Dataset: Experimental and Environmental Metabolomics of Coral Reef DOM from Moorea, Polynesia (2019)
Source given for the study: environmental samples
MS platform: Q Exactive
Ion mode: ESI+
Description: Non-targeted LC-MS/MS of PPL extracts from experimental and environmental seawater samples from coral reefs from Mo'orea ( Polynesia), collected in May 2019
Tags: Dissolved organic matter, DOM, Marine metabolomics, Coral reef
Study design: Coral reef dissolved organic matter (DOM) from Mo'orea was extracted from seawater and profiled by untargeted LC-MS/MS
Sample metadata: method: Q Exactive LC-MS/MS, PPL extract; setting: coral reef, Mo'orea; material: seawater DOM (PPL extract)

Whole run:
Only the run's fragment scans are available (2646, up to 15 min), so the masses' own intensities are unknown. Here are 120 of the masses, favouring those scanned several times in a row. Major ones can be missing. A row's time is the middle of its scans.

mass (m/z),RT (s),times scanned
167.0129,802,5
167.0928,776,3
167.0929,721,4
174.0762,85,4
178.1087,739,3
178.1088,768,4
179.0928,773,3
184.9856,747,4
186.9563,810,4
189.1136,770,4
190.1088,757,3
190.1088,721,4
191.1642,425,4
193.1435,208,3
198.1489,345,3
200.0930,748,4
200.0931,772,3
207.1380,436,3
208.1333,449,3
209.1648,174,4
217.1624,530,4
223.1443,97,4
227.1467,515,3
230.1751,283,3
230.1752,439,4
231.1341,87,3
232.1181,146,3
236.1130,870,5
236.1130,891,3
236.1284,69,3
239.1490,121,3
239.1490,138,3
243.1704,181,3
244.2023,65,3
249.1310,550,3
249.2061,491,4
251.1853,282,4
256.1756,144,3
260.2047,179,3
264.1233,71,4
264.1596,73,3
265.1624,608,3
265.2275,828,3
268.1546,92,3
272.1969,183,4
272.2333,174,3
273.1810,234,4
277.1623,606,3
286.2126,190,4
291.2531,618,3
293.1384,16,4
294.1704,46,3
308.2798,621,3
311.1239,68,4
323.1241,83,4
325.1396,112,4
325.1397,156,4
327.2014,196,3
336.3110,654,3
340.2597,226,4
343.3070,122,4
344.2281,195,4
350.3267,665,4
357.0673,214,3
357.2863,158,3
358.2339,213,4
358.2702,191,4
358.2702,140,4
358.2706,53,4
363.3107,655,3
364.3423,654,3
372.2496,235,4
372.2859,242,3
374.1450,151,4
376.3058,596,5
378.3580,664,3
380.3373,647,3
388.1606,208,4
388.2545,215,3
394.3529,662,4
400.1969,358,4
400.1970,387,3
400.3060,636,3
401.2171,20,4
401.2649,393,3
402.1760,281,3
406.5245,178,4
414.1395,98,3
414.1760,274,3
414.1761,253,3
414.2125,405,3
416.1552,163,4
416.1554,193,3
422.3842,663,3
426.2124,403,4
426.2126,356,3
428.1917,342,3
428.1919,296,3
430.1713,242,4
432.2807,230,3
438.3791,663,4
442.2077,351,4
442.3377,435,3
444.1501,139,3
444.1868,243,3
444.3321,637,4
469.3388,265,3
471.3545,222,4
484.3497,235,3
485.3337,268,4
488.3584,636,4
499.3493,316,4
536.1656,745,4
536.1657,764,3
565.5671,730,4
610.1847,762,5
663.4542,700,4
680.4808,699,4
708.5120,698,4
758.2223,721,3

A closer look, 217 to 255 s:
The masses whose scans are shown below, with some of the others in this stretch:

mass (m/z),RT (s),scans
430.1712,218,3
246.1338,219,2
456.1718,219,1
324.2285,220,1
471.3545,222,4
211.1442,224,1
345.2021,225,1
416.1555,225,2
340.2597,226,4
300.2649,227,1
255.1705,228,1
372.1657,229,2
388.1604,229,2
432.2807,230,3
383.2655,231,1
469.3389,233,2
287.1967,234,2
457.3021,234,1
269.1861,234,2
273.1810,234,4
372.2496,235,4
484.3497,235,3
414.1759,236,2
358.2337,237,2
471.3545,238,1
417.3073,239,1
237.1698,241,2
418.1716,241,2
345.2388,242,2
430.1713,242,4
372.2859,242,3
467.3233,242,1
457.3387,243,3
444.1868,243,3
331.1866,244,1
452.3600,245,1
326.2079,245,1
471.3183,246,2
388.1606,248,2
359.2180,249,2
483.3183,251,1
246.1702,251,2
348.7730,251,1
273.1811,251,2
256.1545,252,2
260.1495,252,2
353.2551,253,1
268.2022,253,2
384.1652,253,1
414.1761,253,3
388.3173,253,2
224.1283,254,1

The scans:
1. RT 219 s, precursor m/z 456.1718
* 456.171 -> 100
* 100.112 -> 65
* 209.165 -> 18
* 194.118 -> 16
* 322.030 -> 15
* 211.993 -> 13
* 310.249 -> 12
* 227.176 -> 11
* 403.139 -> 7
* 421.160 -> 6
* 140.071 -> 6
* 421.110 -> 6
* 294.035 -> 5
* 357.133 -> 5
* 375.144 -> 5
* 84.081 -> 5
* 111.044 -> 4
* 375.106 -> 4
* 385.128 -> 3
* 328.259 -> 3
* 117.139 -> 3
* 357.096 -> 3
By mass alone: 140.071 C7H10NO2+, 111.044 C6H7O2+, 100.112 C6H14N+, 84.081 C5H10N+.

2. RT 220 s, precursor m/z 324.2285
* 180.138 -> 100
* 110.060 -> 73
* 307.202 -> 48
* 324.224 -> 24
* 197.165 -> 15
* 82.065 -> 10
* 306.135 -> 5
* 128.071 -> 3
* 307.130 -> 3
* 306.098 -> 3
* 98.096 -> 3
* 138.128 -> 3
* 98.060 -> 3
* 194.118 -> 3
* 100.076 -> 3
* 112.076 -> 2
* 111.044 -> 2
Ion formula C17H30N3O3+; adduct and structure open. Estimated probability 0.97.
Assigned peaks:
m/z 82.065 C5H8N+
m/z 110.060 C6H8NO+
m/z 180.138 C11H18NO+
m/z 197.165 C11H21N2O+
m/z 307.202 C17H27N2O3+ loss of NH3

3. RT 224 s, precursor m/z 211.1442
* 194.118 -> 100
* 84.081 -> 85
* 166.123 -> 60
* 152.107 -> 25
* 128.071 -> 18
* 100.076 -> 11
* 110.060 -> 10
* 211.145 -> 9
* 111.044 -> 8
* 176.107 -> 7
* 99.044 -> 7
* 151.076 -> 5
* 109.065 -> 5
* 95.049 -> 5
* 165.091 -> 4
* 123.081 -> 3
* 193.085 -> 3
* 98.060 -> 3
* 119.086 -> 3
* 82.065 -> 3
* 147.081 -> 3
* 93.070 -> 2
Ion formula C11H19N2O2+; adduct and structure open. Estimated probability 1.00.
Assigned peaks:
m/z 84.081 C5H10N+
m/z 95.049 C6H7O+
m/z 99.044 C5H7O2+
m/z 100.076 C5H10NO+
m/z 109.065 C7H9O+
m/z 110.060 C6H8NO+
m/z 111.044 C6H7O2+
m/z 128.071 C6H10NO2+ loss of C5H9N
m/z 151.076 C9H11O2+ loss of C2H8N2
m/z 152.107 C9H14NO+ loss of C2H5NO
m/z 165.091 C10H13O2+ loss of CH6N2
m/z 166.123 C10H16NO+ loss of CH3NO
m/z 176.107 C11H14NO+ loss of H2O + NH3
m/z 194.118 C11H16NO2+ loss of NH3
m/z 211.145 C11H19N2O2+ (precursor)

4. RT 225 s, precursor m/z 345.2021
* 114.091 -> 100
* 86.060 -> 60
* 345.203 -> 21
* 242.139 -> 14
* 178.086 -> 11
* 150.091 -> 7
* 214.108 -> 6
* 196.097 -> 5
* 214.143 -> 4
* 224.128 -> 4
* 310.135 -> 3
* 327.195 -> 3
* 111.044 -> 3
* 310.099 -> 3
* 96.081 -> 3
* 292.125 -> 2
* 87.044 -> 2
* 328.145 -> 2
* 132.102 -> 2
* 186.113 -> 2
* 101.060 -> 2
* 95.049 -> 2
Ion C16H29N2O6+, likely [M+H]+ of C16H28N2O6; structure open. Estimated probability 0.98.
Chance of each structure for C16H28N2O6 [M+H]+:
O=C(O)CCCNC(=O)CCCCCCC(=O)NCCCC(=O)O, p=0.15
O=C(O)CCCCCNC(=O)CCCCC(=O)NCCCC(=O)O (in silico), p=0.14
something else, p=0.71
Assigned peaks:
m/z 86.060 C4H8NO+
m/z 114.091 C6H12NO+
m/z 150.091 C9H12NO+
m/z 178.086 C10H12NO2+
m/z 196.097 C10H14NO3+
m/z 214.108 C10H16NO4+
m/z 214.143 C11H20NO3+
m/z 224.128 C12H18NO3+
m/z 242.139 C12H20NO4+
m/z 345.203 C16H29N2O6+ (precursor)

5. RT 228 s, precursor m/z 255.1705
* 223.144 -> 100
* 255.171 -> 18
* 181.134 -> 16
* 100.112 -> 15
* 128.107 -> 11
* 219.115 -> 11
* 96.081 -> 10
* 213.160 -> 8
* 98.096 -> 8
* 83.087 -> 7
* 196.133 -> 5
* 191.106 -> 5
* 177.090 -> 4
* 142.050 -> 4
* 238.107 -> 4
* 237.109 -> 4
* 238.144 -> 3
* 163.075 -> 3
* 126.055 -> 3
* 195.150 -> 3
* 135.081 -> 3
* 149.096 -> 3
Ion formula C13H23N2O3+; adduct and structure open. Another ion of the same compound would help confirm this. Estimated probability 0.91.
Assigned peaks:
m/z 83.087 C6H11+
m/z 96.081 C6H10N+
m/z 98.096 C6H12N+
m/z 100.112 C6H14N+
m/z 128.107 C7H14NO+
m/z 181.134 C10H17N2O+ loss of C3H6O2
m/z 191.106 C12H15O2+
m/z 196.133 C11H18NO2+ loss of C2H5NO
m/z 213.160 C11H21N2O2+ loss of C2H2O
m/z 223.144 C12H19N2O2+ loss of CH4O
m/z 255.171 C13H23N2O3+ (precursor)

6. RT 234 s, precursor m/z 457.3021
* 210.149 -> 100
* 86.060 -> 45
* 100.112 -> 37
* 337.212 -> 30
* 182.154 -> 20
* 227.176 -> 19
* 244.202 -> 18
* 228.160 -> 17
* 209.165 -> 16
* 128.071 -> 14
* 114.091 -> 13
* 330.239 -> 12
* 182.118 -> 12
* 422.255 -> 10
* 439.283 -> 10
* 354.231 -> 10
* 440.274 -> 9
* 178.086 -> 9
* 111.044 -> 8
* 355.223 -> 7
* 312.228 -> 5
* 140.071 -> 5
Ion C22H41N4O6+, likely [M+H]+ of C22H40N4O6; structure open. Estimated probability 0.97.
Chance of each structure for C22H40N4O6 [M+H]+:
NC(=O)CCCCC(=O)NCCCCCCNC(=O)CCCCC(=O)NCCCC(=O)O (in silico), p=0.16
something else, p=0.84
Assigned peaks:
m/z 86.060 C4H8NO+
m/z 100.112 C6H14N+
m/z 111.044 C6H7O2+
m/z 114.091 C6H12NO+
m/z 128.071 C6H10NO2+
m/z 140.071 C7H10NO2+
m/z 178.086 C10H12NO2+
m/z 182.118 C10H16NO2+
m/z 182.154 C11H20NO+
m/z 209.165 C12H21N2O+
m/z 210.149 C12H20NO2+
m/z 227.176 C12H23N2O2+
m/z 228.160 C12H22NO3+
m/z 244.202 C12H26N3O2+
m/z 312.228 C16H30N3O3+
m/z 330.239 C16H32N3O4+
m/z 337.212 C18H29N2O4+
m/z 355.223 C18H31N2O5+

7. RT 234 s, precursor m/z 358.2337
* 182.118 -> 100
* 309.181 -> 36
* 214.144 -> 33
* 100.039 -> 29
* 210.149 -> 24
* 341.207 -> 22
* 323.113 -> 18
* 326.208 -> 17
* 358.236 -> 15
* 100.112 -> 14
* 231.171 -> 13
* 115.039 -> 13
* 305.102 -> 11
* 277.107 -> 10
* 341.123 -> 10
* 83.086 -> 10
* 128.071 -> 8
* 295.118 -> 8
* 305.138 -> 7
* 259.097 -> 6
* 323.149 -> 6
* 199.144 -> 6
Ion C17H32N3O5+, likely [M+H]+ of C17H31N3O5; structure open. Estimated probability 0.92.
Assigned peaks:
m/z 83.086 C6H11+
m/z 100.039 C4H6NO2+
m/z 100.112 C6H14N+
m/z 115.039 C5H7O3+
m/z 128.071 C6H10NO2+
m/z 182.118 C10H16NO2+
m/z 199.144 C10H19N2O2+
m/z 210.149 C12H20NO2+
m/z 214.144 C11H20NO3+
m/z 231.171 C11H23N2O3+
m/z 309.181 C16H25N2O4+
m/z 326.208 C16H28N3O4+ loss of CH4O
m/z 341.207 C17H29N2O5+ loss of NH3
m/z 358.236 C17H32N3O5+ (precursor)

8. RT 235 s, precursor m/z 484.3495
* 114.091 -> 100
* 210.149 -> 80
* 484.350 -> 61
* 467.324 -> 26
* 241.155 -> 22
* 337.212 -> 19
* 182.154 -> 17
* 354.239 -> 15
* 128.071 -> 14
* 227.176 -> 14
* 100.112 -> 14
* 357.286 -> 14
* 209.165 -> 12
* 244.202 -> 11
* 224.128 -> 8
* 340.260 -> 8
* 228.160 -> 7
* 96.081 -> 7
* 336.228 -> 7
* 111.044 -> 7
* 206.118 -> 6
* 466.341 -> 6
Ion C24H46N5O5+, likely [M+H]+ of C24H45N5O5; structure open. Estimated probability 0.98.
Assigned peaks:
m/z 96.081 C6H10N+
m/z 100.112 C6H14N+
m/z 111.044 C6H7O2+
m/z 114.091 C6H12NO+
m/z 128.071 C6H10NO2+
m/z 182.154 C11H20NO+
m/z 206.118 C12H16NO2+
m/z 209.165 C12H21N2O+
m/z 210.149 C12H20NO2+
m/z 224.128 C12H18NO3+
m/z 227.176 C12H23N2O2+
m/z 228.160 C12H22NO3+
m/z 241.155 C12H21N2O3+
m/z 244.202 C12H26N3O2+
m/z 336.228 C18H30N3O3+
m/z 337.212 C18H29N2O4+
m/z 340.260 C18H34N3O3+
m/z 354.239 C18H32N3O4+
m/z 357.286 C18H37N4O3+
m/z 467.324 C24H43N4O5+ loss of NH3
m/z 484.350 C24H46N5O5+ (precursor)

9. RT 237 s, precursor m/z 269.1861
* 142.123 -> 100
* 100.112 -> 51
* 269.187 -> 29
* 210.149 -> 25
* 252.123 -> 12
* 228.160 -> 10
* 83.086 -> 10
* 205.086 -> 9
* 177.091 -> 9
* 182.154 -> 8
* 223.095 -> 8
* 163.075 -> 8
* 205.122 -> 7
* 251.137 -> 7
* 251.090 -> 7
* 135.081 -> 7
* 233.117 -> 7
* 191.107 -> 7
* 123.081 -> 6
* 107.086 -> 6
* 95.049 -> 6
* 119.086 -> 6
Ion formula C14H25N2O3+; adduct and structure open. Another ion of the same compound would help confirm this. Estimated probability 0.94.
Assigned peaks:
m/z 83.086 C6H11+
m/z 95.049 C6H7O+
m/z 100.112 C6H14N+
m/z 107.086 C8H11+
m/z 119.086 C9H11+
m/z 123.081 C8H11O+
m/z 135.081 C9H11O+
m/z 142.123 C8H16NO+
m/z 177.091 C11H13O2+
m/z 182.154 C11H20NO+ loss of C3H5NO2
m/z 191.107 C12H15O2+
m/z 205.122 C13H17O2+
m/z 210.149 C12H20NO2+ loss of C2H5NO
m/z 228.160 C12H22NO3+ loss of C2H3N
m/z 269.187 C14H25N2O3+ (precursor)

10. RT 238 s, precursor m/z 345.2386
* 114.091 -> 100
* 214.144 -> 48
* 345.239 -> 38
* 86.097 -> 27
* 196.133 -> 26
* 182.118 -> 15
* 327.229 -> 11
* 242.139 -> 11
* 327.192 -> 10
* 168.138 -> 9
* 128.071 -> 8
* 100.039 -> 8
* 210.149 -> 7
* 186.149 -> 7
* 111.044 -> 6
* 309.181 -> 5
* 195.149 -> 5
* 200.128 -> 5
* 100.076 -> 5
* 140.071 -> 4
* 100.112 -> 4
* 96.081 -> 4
Ion C17H33N2O5+, likely [M+H]+ of C17H32N2O5; structure open. Estimated probability 0.96.
Assigned peaks:
m/z 86.097 C5H12N+
m/z 100.039 C4H6NO2+
m/z 100.076 C5H10NO+
m/z 111.044 C6H7O2+
m/z 114.091 C6H12NO+
m/z 128.071 C6H10NO2+
m/z 168.138 C10H18NO+
m/z 182.118 C10H16NO2+
m/z 186.149 C10H20NO2+
m/z 195.149 C11H19N2O+
m/z 196.133 C11H18NO2+
m/z 200.128 C10H18NO3+
m/z 210.149 C12H20NO2+
m/z 214.144 C11H20NO3+
m/z 242.139 C12H20NO4+
m/z 327.229 C17H31N2O4+ loss of H2O
m/z 345.239 C17H33N2O5+ (precursor)

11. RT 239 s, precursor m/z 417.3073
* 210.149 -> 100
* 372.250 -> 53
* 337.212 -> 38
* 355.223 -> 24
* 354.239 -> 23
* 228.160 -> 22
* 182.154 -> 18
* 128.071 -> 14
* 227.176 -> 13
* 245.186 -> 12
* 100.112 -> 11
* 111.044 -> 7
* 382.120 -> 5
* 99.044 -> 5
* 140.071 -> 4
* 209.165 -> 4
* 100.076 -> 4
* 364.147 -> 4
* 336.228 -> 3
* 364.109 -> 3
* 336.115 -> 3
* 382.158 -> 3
Ion formula probably C20H41N4O5+. Another ion of the same compound would help confirm this. Estimated probability 0.56.
Assigned peaks:
m/z 99.044 C5H7O2+
m/z 100.112 C6H14N+
m/z 111.044 C6H7O2+
m/z 128.071 C6H10NO2+
m/z 140.071 C7H10NO2+
m/z 182.154 C11H20NO+
m/z 209.165 C12H21N2O+
m/z 210.149 C12H20NO2+
m/z 227.176 C12H23N2O2+
m/z 228.160 C12H22NO3+
m/z 245.186 C12H25N2O3+
m/z 354.239 C18H32N3O4+
m/z 372.250 C18H34N3O5+ loss of C2H7N

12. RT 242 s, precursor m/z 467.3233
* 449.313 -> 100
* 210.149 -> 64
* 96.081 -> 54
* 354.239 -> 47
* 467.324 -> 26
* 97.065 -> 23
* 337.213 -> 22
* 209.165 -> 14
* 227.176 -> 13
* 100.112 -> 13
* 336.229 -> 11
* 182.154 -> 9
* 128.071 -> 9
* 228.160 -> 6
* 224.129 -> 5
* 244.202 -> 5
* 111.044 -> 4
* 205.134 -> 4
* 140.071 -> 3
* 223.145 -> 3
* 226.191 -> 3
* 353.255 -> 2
Ion formula C24H43N4O5+; adduct and structure open. Estimated probability 0.99.
Assigned peaks:
m/z 96.081 C6H10N+
m/z 97.065 C6H9O+
m/z 100.112 C6H14N+
m/z 111.044 C6H7O2+
m/z 128.071 C6H10NO2+
m/z 182.154 C11H20NO+
m/z 209.165 C12H21N2O+
m/z 210.149 C12H20NO2+
m/z 224.129 C12H18NO3+
m/z 227.176 C12H23N2O2+
m/z 228.160 C12H22NO3+
m/z 244.202 C12H26N3O2+
m/z 336.229 C18H30N3O3+
m/z 337.213 C18H29N2O4+
m/z 354.239 C18H32N3O4+
m/z 449.313 C24H41N4O4+ loss of H2O
m/z 467.324 C24H43N4O5+ (precursor)

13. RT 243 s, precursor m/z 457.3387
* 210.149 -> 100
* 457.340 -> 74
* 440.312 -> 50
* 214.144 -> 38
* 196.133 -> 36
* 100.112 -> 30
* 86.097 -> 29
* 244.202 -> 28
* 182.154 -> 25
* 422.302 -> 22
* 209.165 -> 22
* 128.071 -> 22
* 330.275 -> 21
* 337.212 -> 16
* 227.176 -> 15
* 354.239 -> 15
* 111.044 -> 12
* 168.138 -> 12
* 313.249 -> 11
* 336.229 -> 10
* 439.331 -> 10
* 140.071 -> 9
Ion C23H45N4O5+, likely [M+H]+ of C23H44N4O5; structure open. Estimated probability 0.87.
Assigned peaks:
m/z 86.097 C5H12N+
m/z 100.112 C6H14N+
m/z 111.044 C6H7O2+
m/z 128.071 C6H10NO2+
m/z 140.071 C7H10NO2+
m/z 168.138 C10H18NO+
m/z 182.154 C11H20NO+
m/z 196.133 C11H18NO2+
m/z 209.165 C12H21N2O+
m/z 210.149 C12H20NO2+
m/z 214.144 C11H20NO3+
m/z 227.176 C12H23N2O2+
m/z 244.202 C12H26N3O2+
m/z 313.249 C17H33N2O3+
m/z 330.275 C17H36N3O3+
m/z 354.239 C18H32N3O4+
m/z 422.302 C23H40N3O4+ loss of H2O + NH3
m/z 440.312 C23H42N3O5+ loss of NH3
m/z 457.340 C23H45N4O5+ (precursor)

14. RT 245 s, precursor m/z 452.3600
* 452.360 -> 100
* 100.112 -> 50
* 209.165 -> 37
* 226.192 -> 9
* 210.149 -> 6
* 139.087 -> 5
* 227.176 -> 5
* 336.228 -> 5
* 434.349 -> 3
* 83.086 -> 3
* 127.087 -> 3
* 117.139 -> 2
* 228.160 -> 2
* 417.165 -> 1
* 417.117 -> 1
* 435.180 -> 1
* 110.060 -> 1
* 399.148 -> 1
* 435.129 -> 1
Formula only (level 4): C24H45N5O3, [M+H]+.
Assigned peaks:
m/z 83.086 C6H11+
m/z 100.112 C6H14N+
m/z 117.139 C6H17N2+
m/z 127.087 C6H11N2O+
m/z 139.087 C7H11N2O+
m/z 209.165 C12H21N2O+
m/z 210.149 C12H20NO2+
m/z 226.192 C12H24N3O+
m/z 227.176 C12H23N2O2+
m/z 336.228 C18H30N3O3+
m/z 434.349 C24H44N5O2+ loss of H2O
m/z 452.360 C24H46N5O3+ (precursor)

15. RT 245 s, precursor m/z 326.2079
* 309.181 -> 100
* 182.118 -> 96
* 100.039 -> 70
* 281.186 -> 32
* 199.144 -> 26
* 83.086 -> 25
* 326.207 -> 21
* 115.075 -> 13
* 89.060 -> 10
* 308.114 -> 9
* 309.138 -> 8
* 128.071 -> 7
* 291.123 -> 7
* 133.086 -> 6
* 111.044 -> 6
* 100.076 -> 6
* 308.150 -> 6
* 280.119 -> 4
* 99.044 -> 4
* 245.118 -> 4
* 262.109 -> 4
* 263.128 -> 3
Ion formula C16H28N3O4+; adduct and structure open. Estimated probability 0.98.
Assigned peaks:
m/z 83.086 C6H11+
m/z 100.039 C4H6NO2+
m/z 100.076 C5H10NO+
m/z 111.044 C6H7O2+
m/z 115.075 C6H11O2+
m/z 128.071 C6H10NO2+
m/z 182.118 C10H16NO2+
m/z 199.144 C10H19N2O2+
m/z 281.186 C15H25N2O3+ loss of CH3NO
m/z 309.181 C16H25N2O4+ loss of NH3
m/z 326.207 C16H28N3O4+ (precursor)

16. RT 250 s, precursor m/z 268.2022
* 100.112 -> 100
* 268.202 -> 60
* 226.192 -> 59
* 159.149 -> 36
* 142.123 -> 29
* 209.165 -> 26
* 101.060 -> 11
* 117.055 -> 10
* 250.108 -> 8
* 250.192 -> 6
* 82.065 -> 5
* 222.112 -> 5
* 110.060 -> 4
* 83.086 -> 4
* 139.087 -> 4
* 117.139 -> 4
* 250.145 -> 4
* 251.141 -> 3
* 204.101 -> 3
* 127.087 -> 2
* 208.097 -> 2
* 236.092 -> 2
Ion C14H26N3O2+, likely [M+H]+ of C14H25N3O2; structure open. Estimated probability 0.98.
Assigned peaks:
m/z 82.065 C5H8N+
m/z 83.086 C6H11+
m/z 100.112 C6H14N+
m/z 101.060 C5H9O2+
m/z 110.060 C6H8NO+
m/z 142.123 C8H16NO+
m/z 159.149 C8H19N2O+
m/z 209.165 C12H21N2O+ loss of C2H5NO
m/z 226.192 C12H24N3O+ loss of C2H2O
m/z 250.192 C14H24N3O+ loss of H2O
m/z 268.202 C14H26N3O2+ (precursor)

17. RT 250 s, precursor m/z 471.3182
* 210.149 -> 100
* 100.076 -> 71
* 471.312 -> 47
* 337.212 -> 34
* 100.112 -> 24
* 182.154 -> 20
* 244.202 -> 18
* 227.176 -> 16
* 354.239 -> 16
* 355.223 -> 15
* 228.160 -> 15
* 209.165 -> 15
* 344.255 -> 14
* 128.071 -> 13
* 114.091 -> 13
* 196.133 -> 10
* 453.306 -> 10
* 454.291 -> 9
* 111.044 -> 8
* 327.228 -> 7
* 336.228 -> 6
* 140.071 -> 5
Ion C23H43N4O6+, likely [M+H]+ of C23H42N4O6; structure open. Estimated probability 0.87.
Assigned peaks:
m/z 100.076 C5H10NO+
m/z 100.112 C6H14N+
m/z 111.044 C6H7O2+
m/z 114.091 C6H12NO+
m/z 128.071 C6H10NO2+
m/z 140.071 C7H10NO2+
m/z 182.154 C11H20NO+
m/z 196.133 C11H18NO2+
m/z 209.165 C12H21N2O+
m/z 210.149 C12H20NO2+
m/z 227.176 C12H23N2O2+
m/z 228.160 C12H22NO3+
m/z 244.202 C12H26N3O2+
m/z 327.228 C17H31N2O4+
m/z 336.228 C18H30N3O3+
m/z 337.212 C18H29N2O4+
m/z 344.255 C17H34N3O4+
m/z 354.239 C18H32N3O4+
m/z 355.223 C18H31N2O5+
m/z 454.291 C23H40N3O6+ loss of NH3

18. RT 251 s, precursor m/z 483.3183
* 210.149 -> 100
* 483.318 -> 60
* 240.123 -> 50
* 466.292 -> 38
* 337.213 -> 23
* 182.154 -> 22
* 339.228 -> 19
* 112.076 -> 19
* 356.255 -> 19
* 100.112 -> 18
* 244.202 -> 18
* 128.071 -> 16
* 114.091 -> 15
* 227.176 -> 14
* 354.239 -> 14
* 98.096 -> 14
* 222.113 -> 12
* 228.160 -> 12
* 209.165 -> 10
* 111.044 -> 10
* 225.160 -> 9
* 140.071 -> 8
Ion C24H43N4O6+, likely [M+H]+ of C24H42N4O6; structure open. Estimated probability 0.74.
Assigned peaks:
m/z 98.096 C6H12N+
m/z 100.112 C6H14N+
m/z 111.044 C6H7O2+
m/z 112.076 C6H10NO+
m/z 114.091 C6H12NO+
m/z 128.071 C6H10NO2+
m/z 140.071 C7H10NO2+
m/z 182.154 C11H20NO+
m/z 209.165 C12H21N2O+
m/z 210.149 C12H20NO2+
m/z 222.113 C12H16NO3+
m/z 225.160 C12H21N2O2+
m/z 227.176 C12H23N2O2+
m/z 228.160 C12H22NO3+
m/z 240.123 C12H18NO4+
m/z 244.202 C12H26N3O2+
m/z 337.213 C18H29N2O4+
m/z 339.228 C18H31N2O4+
m/z 354.239 C18H32N3O4+
m/z 356.255 C18H34N3O4+
m/z 466.292 C24H40N3O6+ loss of NH3
m/z 483.318 C24H43N4O6+ (precursor)

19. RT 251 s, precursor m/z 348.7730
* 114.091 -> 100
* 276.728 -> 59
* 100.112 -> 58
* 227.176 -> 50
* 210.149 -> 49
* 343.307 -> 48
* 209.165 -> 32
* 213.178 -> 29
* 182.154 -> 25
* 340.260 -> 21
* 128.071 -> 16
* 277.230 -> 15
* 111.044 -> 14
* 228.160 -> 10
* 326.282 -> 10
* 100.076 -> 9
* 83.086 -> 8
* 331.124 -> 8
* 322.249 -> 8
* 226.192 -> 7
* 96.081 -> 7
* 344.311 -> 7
By mass alone: 128.071 C6H10NO2+, 114.091 C6H12NO+, 111.044 C6H7O2+, 100.112 C6H14N+, 100.076 C5H10NO+, 96.081 C6H10N+, 83.086 C6H11+.

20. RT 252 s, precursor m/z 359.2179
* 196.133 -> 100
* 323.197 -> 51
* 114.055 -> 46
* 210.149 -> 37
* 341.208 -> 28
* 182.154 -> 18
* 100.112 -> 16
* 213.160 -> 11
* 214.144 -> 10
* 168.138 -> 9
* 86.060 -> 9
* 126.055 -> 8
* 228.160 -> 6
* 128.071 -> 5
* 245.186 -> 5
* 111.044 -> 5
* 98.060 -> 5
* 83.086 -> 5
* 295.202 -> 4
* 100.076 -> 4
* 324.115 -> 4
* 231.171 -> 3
Ion C17H31N2O6+, likely [M+H]+ of C17H30N2O6; structure open. Estimated probability 1.00.
Chance of each structure for C17H30N2O6 [M+H]+:
O=C(O)CCCCC(=O)NCCCCCCNC(=O)CCCC(=O)O (in silico), p=0.13
something else, p=0.87
Assigned peaks:
m/z 83.086 C6H11+
m/z 86.060 C4H8NO+
m/z 98.060 C5H8NO+
m/z 100.076 C5H10NO+
m/z 100.112 C6H14N+
m/z 111.044 C6H7O2+
m/z 114.055 C5H8NO2+
m/z 126.055 C6H8NO2+
m/z 128.071 C6H10NO2+
m/z 168.138 C10H18NO+
m/z 182.154 C11H20NO+
m/z 196.133 C11H18NO2+
m/z 210.149 C12H20NO2+
m/z 213.160 C11H21N2O2+
m/z 214.144 C11H20NO3+
m/z 228.160 C12H22NO3+
m/z 245.186 C12H25N2O3+
m/z 295.202 C16H27N2O3+ loss of CH2O2 + H2O
m/z 323.197 C17H27N2O4+ loss of 2 H2O
m/z 341.208 C17H29N2O5+ loss of H2O

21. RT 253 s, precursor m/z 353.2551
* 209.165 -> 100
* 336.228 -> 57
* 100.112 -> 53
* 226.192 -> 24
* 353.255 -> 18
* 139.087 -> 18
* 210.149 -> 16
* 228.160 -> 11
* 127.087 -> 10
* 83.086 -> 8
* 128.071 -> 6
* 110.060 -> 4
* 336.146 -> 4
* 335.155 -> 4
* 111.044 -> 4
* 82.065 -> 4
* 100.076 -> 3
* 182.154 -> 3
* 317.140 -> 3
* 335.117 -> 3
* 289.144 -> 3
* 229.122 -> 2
Ion formula C18H33N4O3+; adduct and structure open. Estimated probability 0.95.
Assigned peaks:
m/z 83.086 C6H11+
m/z 100.112 C6H14N+
m/z 110.060 C6H8NO+
m/z 127.087 C6H11N2O+
m/z 128.071 C6H10NO2+
m/z 139.087 C7H11N2O+
m/z 209.165 C12H21N2O+
m/z 210.149 C12H20NO2+
m/z 226.192 C12H24N3O+
m/z 228.160 C12H22NO3+
m/z 336.228 C18H30N3O3+ loss of NH3
m/z 353.255 C18H33N4O3+ (precursor)

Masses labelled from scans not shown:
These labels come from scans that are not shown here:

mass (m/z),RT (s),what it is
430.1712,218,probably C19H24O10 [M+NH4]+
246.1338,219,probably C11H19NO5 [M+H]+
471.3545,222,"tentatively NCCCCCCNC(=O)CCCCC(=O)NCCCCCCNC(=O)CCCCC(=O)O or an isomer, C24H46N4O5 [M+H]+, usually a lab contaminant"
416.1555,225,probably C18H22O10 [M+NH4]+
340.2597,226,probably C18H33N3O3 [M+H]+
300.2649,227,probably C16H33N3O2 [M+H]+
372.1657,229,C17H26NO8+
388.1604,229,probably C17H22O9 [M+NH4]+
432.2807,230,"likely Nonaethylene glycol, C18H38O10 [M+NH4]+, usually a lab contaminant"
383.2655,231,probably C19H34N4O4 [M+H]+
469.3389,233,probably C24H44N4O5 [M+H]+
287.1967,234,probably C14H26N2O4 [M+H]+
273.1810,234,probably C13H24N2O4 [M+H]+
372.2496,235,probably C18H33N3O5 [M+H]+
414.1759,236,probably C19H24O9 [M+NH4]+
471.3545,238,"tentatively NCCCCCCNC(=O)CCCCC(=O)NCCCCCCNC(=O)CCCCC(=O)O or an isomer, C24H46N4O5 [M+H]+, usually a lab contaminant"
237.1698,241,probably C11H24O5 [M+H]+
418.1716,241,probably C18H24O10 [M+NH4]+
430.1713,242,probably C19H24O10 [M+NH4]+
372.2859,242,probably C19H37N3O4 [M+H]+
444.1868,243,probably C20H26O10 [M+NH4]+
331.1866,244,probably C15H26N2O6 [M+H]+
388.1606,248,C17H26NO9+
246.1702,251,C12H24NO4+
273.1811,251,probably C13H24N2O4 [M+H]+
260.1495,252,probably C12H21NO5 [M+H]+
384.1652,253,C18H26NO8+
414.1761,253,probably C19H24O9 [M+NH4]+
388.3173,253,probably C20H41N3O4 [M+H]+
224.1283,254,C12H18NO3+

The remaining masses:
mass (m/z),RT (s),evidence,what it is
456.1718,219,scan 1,no label
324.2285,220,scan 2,C17H30N3O3+
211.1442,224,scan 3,C11H19N2O2+
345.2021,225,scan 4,probably C16H28N2O6 [M+H]+
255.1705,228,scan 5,probably C13H23N2O3+
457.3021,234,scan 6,probably C22H40N4O6 [M+H]+
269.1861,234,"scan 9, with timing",probably [M+H-H2O]+ of the molecule that gives 287.1967 (C14H26N2O4)
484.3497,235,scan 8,probably C24H45N5O5 [M+H]+
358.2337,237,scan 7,probably C17H31N3O5 [M+H]+
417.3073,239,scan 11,tentatively C20H41N4O5+
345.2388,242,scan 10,probably C17H32N2O5 [M+H]+
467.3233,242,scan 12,C24H43N4O5+
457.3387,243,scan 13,probably C23H44N4O5 [M+H]+
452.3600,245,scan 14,probably C24H45N5O3 [M+H]+
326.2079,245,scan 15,C16H28N3O4+
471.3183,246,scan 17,probably C23H42N4O6 [M+H]+
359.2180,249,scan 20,probably C17H30N2O6 [M+H]+
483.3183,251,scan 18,probably C24H42N4O6 [M+H]+
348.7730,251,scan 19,no label
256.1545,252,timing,probably [M+H-NH3]+ of the molecule that gives 273.1811 (C13H24N2O4)
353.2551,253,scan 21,C18H33N4O3+
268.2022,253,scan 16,probably C14H25N3O2 [M+H]+

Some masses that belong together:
- At 234 s, 2 masses probably come from one molecule, C14H26N2O4: 287.1967 [M+H]+ and 269.1861 [M+H-H2O]+.
- At 251 s, 2 masses probably come from one molecule, C13H24N2O4: 273.1811 [M+H]+ and 256.1545 [M+H-NH3]+.